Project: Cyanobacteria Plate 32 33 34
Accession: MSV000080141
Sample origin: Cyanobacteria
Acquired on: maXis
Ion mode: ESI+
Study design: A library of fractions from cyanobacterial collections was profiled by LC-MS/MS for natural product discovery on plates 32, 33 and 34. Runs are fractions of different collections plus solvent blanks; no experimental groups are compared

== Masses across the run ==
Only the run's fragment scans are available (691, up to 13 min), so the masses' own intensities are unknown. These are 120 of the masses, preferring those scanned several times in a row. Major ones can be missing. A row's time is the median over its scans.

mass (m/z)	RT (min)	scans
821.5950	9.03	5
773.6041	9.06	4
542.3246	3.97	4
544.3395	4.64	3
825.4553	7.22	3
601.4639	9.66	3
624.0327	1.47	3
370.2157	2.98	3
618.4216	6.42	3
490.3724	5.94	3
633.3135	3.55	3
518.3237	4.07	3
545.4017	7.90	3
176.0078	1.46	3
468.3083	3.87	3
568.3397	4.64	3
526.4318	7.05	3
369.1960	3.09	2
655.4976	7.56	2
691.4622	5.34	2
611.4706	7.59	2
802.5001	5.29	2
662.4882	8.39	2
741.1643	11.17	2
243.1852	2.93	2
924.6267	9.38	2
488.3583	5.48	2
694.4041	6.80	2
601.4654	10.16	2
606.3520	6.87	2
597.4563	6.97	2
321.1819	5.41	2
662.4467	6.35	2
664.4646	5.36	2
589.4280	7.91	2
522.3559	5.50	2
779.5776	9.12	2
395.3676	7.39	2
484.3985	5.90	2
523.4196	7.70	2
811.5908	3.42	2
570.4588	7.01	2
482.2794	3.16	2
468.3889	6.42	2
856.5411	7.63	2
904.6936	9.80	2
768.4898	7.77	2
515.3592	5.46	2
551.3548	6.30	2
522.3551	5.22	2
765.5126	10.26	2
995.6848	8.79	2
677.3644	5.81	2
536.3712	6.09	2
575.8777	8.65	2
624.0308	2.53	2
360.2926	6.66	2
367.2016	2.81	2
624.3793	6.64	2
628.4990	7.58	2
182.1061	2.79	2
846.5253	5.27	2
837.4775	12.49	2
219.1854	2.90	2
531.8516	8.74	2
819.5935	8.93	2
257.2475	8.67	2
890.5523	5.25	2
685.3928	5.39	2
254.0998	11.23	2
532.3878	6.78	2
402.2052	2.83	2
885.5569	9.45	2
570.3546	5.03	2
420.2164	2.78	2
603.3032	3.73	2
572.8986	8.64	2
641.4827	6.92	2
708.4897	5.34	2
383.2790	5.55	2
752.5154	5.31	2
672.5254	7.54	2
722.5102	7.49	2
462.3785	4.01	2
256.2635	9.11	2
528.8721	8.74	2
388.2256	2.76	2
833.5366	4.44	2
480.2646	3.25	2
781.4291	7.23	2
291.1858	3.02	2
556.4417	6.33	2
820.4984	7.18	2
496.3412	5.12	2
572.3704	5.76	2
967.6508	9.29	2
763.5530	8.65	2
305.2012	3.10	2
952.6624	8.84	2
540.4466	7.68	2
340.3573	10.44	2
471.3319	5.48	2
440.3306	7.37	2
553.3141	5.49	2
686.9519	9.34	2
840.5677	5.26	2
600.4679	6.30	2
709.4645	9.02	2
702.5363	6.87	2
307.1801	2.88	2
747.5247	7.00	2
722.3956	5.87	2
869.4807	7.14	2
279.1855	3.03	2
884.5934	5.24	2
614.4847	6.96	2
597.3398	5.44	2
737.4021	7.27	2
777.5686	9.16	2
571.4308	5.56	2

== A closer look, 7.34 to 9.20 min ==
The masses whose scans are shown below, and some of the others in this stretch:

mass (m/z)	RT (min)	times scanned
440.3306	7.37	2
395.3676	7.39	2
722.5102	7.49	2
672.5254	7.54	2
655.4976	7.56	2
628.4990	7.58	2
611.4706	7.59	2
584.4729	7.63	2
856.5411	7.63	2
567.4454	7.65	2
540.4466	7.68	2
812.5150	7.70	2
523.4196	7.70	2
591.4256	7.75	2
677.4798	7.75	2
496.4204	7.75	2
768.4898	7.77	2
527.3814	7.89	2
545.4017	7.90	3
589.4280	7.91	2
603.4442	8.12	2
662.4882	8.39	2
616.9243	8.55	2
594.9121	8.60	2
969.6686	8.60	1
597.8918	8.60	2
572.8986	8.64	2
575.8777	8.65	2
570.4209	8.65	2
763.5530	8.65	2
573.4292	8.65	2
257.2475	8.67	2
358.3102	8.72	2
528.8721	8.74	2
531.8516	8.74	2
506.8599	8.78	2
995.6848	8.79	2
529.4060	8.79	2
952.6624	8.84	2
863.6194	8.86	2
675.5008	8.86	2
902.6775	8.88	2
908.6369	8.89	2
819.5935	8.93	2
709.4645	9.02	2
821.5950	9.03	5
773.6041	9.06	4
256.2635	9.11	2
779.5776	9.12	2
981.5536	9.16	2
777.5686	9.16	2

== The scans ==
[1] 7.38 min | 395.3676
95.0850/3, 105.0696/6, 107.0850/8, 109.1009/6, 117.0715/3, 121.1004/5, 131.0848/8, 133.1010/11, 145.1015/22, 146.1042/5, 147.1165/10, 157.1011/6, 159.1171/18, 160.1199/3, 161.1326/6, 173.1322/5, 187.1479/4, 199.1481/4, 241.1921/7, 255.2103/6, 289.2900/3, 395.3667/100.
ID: Tentative composition C29H47+. Confidence 0.88. Class: Steroids and steroid derivatives.
Ranked candidates: Ikshusterol, CCC(CCC(C)C1CCC2C3C(O)C=C4CC(O)CCC4(C)C3CCC12C)C(C)C as [M+H-2H2O]+, p=0.19; Stigmast-4-ene-3,6-diol, CCC(CCC(C)C1CCC2C3CC(O)C4=CC(O)CCC4(C)C3CCC12C)C(C)C as [M+H-2H2O]+, p=0.04; CCC(CCC(C)C1CCC2C3C=CC4=CC=CCC4(C)C3CCC12C)C(C)C as [M+H]+, p=0.04; none of these, p=0.73
Peaks: 95.0850: C7H11+; 105.0696: C8H9+; 107.0850: C8H11+; 109.1009: C8H13+; 121.1004: C9H13+; 131.0848: C10H11+; 133.1010: C10H13+; 145.1015: C11H13+; 147.1165: C11H15+; 157.1011: C12H13+; 159.1171: C12H15+; 161.1326: C12H17+; 173.1322: C13H17+; 187.1479: C14H19+; 199.1481: C15H19+; 255.2103: C19H27+; 289.2900: C21H37+; 395.3667: C29H47+ (precursor)

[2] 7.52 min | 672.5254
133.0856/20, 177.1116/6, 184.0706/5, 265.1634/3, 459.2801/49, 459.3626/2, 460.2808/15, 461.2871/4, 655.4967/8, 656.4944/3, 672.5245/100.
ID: Tentative composition C34H74NO11+. Confidence 0.53.
Peaks: 133.0856: C6H13O3+; 177.1116: C8H17O4+; 459.2801: C20H43O11+; 656.4944: C33H70NO11+ (loss of CH4); 672.5245: C34H74NO11+ (precursor)

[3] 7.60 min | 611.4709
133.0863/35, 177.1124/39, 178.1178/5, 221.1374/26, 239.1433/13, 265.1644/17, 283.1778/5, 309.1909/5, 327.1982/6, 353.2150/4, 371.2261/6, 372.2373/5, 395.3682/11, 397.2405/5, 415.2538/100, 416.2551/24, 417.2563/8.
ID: Tentative composition C32H67O10+. This ion alone may not settle the call. Confidence 0.70.
Peaks: 133.0863: C6H13O3+; 177.1124: C8H17O4+; 239.1433: C17H19O+; 265.1644: C12H25O6+; 309.1909: C14H29O7+; 415.2538: C18H39O10+

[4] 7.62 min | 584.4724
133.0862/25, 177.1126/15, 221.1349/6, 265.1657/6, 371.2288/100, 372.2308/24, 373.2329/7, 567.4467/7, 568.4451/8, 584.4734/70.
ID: Ion C30H66NO9+, likely [M+NH4]+ of C30H62O9; structure open. This scan alone may not settle the call. Confidence 0.76.
Ranked candidates for C30H62O9 [M+NH4]+: CCCCCCCCCCCCCCOCCOCCOCCOCCOCCOCCOCCOCCO, p=0.31; CCCCCCCCCCCCC(C)OCCOCCOCCOCCOCCOCCOCCOCCO (in silico), p=0.03; none of these, p=0.66
Peaks: 133.0862: C6H13O3+; 177.1126: C8H17O4+; 265.1657: C12H25O6+; 371.2288: C16H35O9+; 567.4467: C30H63O9+ (loss of NH3); 568.4451: C29H62NO9+ (loss of CH4); 584.4734: C30H66NO9+ (precursor)

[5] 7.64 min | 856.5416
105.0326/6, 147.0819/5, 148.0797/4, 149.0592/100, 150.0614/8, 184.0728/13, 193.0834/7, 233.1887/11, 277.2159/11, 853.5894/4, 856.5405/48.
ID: Tentative composition C45H78NO14+. This ion alone may not settle the call. Confidence 0.77.
Peaks: 149.0592: C9H9O2+; 277.2159: C18H29O2+; 856.5405: C45H78NO14+ (precursor)

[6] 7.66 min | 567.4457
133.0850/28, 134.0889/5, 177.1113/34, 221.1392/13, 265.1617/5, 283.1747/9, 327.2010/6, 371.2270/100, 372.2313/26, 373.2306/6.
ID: Comes out with scan 4, and the two masses fit one molecule, C30H62O9, as [M+NH4]+ there and [M+H]+ here. That would make the ion C30H63O9+.
Peaks: 221.1392: C10H21O5+; 283.1747: C12H27O7+; 327.2010: C14H31O8+; 371.2270: C16H35O9+

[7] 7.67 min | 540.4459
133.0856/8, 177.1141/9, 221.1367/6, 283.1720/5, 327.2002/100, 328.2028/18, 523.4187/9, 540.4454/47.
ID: Ion C28H62NO8+, likely [M+NH4]+ of C28H58O8; structure open.

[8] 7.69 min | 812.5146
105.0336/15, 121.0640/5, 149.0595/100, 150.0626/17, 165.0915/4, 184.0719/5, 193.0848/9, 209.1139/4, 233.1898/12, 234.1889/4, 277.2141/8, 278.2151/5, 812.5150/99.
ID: [M+NH4]+ of C43H70O13; a weak lead is CCCCCCCCc1ccc(OCCOCCOCCOCCOCCOCCOCCOCCOCCOCCOCCOC(=O)c2ccccc2)cc1 or something close to it. Confidence 0.51. Class: Benzene and substituted derivatives. This scan alone may not settle the call.
Ranked candidates for C43H70O13 [M+NH4]+: CCCCCCCCc1ccc(OCCOCCOCCOCCOCCOCCOCCOCCOCCOCCOCCOC(=O)c2ccccc2)cc1, p=0.29; CC(C)(C)CC(C)(C)c1ccc(OCCOCCOCCOCCOCCOCCOCCOCCOCCOCCOCCOC(=O)c2ccccc2)cc1 (in silico), p=0.03; none of these, p=0.68
Peaks: 105.0336: C7H5O+; 121.0640: C8H9O+; 149.0595: C9H9O2+; 165.0915: C10H13O2+; 233.1898: C16H25O+; 812.5150: C43H74NO13+ (precursor)

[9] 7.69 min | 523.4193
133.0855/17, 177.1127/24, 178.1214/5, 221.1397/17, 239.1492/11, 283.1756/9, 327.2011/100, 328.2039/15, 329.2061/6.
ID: Appears at about the same time as scan 7, and together they fit one molecule, C28H58O8, as [M+NH4]+ there and [M+H]+ here. So this ion is probably C28H59O8+.
Peaks: 239.1492: C10H23O6+; 283.1756: C12H27O7+; 327.2011: C14H31O8+

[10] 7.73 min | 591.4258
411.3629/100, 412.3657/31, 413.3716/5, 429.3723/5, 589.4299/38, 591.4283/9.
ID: Ion C35H59O7+, likely [M+H]+ of C35H58O7; structure open. Confidence 0.94.
Ranked candidates for C35H58O7 [M+H]+: CCC(CCC(C)C1CCC2C3C(=O)C=C4CC(OC5OC(CO)C(O)C(O)C5O)CCC4(C)C3CCC12C)C(C)C, p=0.47; none of these, p=0.53
Peaks: 411.3629: C29H47O+; 429.3723: C29H49O2+; 591.4283: C35H59O7+ (precursor)

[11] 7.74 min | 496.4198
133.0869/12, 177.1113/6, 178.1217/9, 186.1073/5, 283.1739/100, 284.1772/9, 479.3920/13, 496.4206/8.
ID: Tentative composition C26H58NO7+. This scan alone may not settle the call.

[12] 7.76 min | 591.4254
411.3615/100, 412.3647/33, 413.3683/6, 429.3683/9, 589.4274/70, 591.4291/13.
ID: Ion C35H59O7+, likely [M+H]+ of C35H58O7; structure open.

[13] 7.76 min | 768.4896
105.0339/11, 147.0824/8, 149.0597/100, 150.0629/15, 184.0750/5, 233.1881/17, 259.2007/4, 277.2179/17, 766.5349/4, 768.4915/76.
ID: Tentative composition C41H70NO12+. This ion alone may not settle the call. Confidence 0.72.
Peaks: 105.0339: C7H5O+; 149.0597: C9H9O2+; 184.0750: C12H10NO+; 768.4915: C41H70NO12+ (precursor)

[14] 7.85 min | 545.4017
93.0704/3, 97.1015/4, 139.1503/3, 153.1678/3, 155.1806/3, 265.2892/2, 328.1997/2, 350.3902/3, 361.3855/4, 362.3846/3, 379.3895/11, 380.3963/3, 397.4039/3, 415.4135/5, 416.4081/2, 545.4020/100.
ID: Tentative composition C28H58NaO8+. This ion alone may not settle the call.

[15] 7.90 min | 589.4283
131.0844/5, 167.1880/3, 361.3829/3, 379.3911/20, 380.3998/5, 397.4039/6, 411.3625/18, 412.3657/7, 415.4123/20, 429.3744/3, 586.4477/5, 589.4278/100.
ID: Formula: undetermined. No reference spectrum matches.

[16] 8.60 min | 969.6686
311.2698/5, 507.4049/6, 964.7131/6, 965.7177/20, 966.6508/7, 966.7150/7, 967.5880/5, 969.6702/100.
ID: Tentative composition C48H98NaO17+. This ion alone may not settle the call.

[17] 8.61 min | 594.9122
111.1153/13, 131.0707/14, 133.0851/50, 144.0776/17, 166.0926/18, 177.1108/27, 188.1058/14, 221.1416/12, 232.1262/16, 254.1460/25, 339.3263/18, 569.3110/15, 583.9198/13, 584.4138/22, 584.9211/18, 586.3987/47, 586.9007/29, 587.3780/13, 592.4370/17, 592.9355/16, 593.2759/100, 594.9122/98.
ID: Low-mass fragments fit 131.0707 C6H11O3+. Formula: undetermined. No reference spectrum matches.

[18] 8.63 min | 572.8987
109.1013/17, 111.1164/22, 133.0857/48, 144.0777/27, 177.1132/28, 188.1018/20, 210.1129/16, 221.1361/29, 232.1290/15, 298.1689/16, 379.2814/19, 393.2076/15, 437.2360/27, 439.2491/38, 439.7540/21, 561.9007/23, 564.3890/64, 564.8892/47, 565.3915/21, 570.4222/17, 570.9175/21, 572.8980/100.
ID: Low-mass fragments fit 111.1164 C8H15+, 109.1013 C8H13+. Formula: undetermined. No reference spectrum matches.

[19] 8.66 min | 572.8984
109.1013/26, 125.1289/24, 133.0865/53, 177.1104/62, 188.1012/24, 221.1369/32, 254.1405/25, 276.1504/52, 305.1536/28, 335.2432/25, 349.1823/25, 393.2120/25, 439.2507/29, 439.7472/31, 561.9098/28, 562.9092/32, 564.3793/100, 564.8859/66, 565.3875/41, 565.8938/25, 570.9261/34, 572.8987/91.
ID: Low-mass fragments fit 133.0865 C6H13O3+, 109.1013 C8H13+. Commonly read as 133.0865 (polyethylene glycol unit), though other structures fit. Formula: undetermined. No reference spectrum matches.

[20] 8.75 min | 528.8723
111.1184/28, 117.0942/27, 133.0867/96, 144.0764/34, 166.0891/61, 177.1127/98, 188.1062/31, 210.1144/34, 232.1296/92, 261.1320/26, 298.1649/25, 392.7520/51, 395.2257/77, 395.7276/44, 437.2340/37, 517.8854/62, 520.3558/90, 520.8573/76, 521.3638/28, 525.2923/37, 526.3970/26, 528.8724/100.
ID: Low-mass fragments fit 144.0764 C5H10N3O2+, 133.0867 C6H13O3+. Commonly read as 133.0867 (polyethylene glycol unit), though other structures fit. Formula: undetermined. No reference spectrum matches.

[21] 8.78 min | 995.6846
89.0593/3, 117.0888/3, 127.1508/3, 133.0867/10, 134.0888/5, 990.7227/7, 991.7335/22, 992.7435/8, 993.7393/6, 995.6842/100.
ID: Low-mass fragments fit 133.0867 C6H13O3+, 89.0593 C4H9O2+. Commonly read as 133.0867 (polyethylene glycol unit), 89.0593 (polyethylene glycol unit), though other structures fit. Formula: undetermined. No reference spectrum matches.

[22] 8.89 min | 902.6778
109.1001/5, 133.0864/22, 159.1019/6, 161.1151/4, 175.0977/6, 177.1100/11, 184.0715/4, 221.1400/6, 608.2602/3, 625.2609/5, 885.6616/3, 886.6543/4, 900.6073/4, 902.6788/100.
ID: Low-mass fragments fit 159.1019 C8H15O3+, 133.0864 C6H13O3+. Commonly read as 133.0864 (polyethylene glycol unit), though other structures fit. Formula: undetermined. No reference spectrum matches.

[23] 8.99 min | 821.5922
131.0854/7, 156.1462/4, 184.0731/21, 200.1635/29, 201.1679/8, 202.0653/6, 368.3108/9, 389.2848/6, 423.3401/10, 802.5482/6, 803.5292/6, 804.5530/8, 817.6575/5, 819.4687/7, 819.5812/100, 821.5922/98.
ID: Tentative composition C47H83NO8P+. What was isolated is the M+1 isotope of that ion.

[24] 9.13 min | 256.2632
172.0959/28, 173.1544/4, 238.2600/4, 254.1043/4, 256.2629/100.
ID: Ion formula C16H34NO+; adduct and structure open. This scan alone may not settle the call.

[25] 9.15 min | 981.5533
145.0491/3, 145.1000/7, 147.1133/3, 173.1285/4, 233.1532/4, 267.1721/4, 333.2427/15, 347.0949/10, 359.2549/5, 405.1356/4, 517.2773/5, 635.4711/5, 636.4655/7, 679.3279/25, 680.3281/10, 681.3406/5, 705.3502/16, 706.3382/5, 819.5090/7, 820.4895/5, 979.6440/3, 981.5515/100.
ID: Low-mass fragments fit 147.1133 C6H15N2O2+. Formula: undetermined. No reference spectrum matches.

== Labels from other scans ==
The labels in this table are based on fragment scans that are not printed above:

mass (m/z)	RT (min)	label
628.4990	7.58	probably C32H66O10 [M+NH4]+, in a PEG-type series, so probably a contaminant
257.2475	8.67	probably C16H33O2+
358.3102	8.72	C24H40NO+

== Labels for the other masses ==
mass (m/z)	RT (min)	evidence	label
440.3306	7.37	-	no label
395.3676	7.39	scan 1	tentatively C29H47+
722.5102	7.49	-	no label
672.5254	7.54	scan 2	tentatively C34H74NO11+, in a PEG-type series, so probably a contaminant
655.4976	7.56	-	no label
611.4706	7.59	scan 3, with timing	probably [M+H]+ of the molecule that gives 628.4990 (C32H66O10), in a PEG-type series, so probably a contaminant
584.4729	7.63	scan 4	probably C30H62O9 [M+NH4]+, in a PEG-type series, so probably a contaminant
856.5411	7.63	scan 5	tentatively C45H78NO14+, in a PEG-type series, so probably a contaminant
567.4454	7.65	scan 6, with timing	probably [M+H]+ of the molecule that gives 584.4729 (C30H62O9), in a PEG-type series, so probably a contaminant
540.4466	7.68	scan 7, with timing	probably [M+NH4]+ of the molecule that gives 523.4196 (C28H58O8)
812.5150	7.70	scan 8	tentatively CCCCCCCCc1ccc(OCCOCCOCCOCCOCCOCCOCCOCCOCCOCCOCCOC(=O)c2ccccc2)cc1 or an isomer, C43H70O13 [M+NH4]+, usually a lab contaminant
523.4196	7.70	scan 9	probably C28H58O8 [M+H]+
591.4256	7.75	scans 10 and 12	probably C35H58O7 [M+H]+
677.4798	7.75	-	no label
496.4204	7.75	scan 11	tentatively C26H58NO7+, in a PEG-type series, so probably a contaminant
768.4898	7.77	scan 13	tentatively C41H70NO12+, in a PEG-type series, so probably a contaminant
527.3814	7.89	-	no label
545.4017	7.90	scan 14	tentatively C28H58NaO8+
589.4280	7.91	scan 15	no label
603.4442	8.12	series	probably an ethoxylated polymer, one of a series 44.026 Da apart in neutral mass
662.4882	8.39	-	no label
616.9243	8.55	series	probably an ethoxylated polymer, one of a series 44.026 Da apart in neutral mass
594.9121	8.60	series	probably an ethoxylated polymer, one of a series 44.026 Da apart in neutral mass
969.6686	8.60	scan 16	tentatively C48H98NaO17+
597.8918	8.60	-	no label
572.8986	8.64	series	probably an ethoxylated polymer, one of a series 44.026 Da apart in neutral mass
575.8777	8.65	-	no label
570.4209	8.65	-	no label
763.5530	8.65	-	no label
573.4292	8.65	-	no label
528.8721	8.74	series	probably an ethoxylated polymer, one of a series 44.026 Da apart in neutral mass
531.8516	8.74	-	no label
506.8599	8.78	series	probably an ethoxylated polymer, one of a series 44.026 Da apart in neutral mass
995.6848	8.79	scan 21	no label
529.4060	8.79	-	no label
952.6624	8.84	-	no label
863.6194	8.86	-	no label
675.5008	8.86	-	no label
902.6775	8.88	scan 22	no label
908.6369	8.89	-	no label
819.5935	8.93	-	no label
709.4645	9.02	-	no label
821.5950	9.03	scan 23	perhaps an isotope peak of C47H83NO8P+
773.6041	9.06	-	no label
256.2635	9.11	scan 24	probably C16H34NO+
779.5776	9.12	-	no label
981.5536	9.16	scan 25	no label
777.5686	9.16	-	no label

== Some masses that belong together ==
- At 7.58 min, 2 masses probably come from one molecule, C32H66O10, in a PEG-type series, so probably a contaminant: 628.4990 [M+NH4]+ and 611.4706 [M+H]+.
- At 7.63 min, 2 masses probably come from one molecule, C30H62O9, in a PEG-type series, so probably a contaminant: 584.4729 [M+NH4]+ and 567.4454 [M+H]+.
- At 7.70 min, 2 masses probably come from one molecule, C28H58O8: 523.4196 [M+H]+ and 540.4466 [M+NH4]+.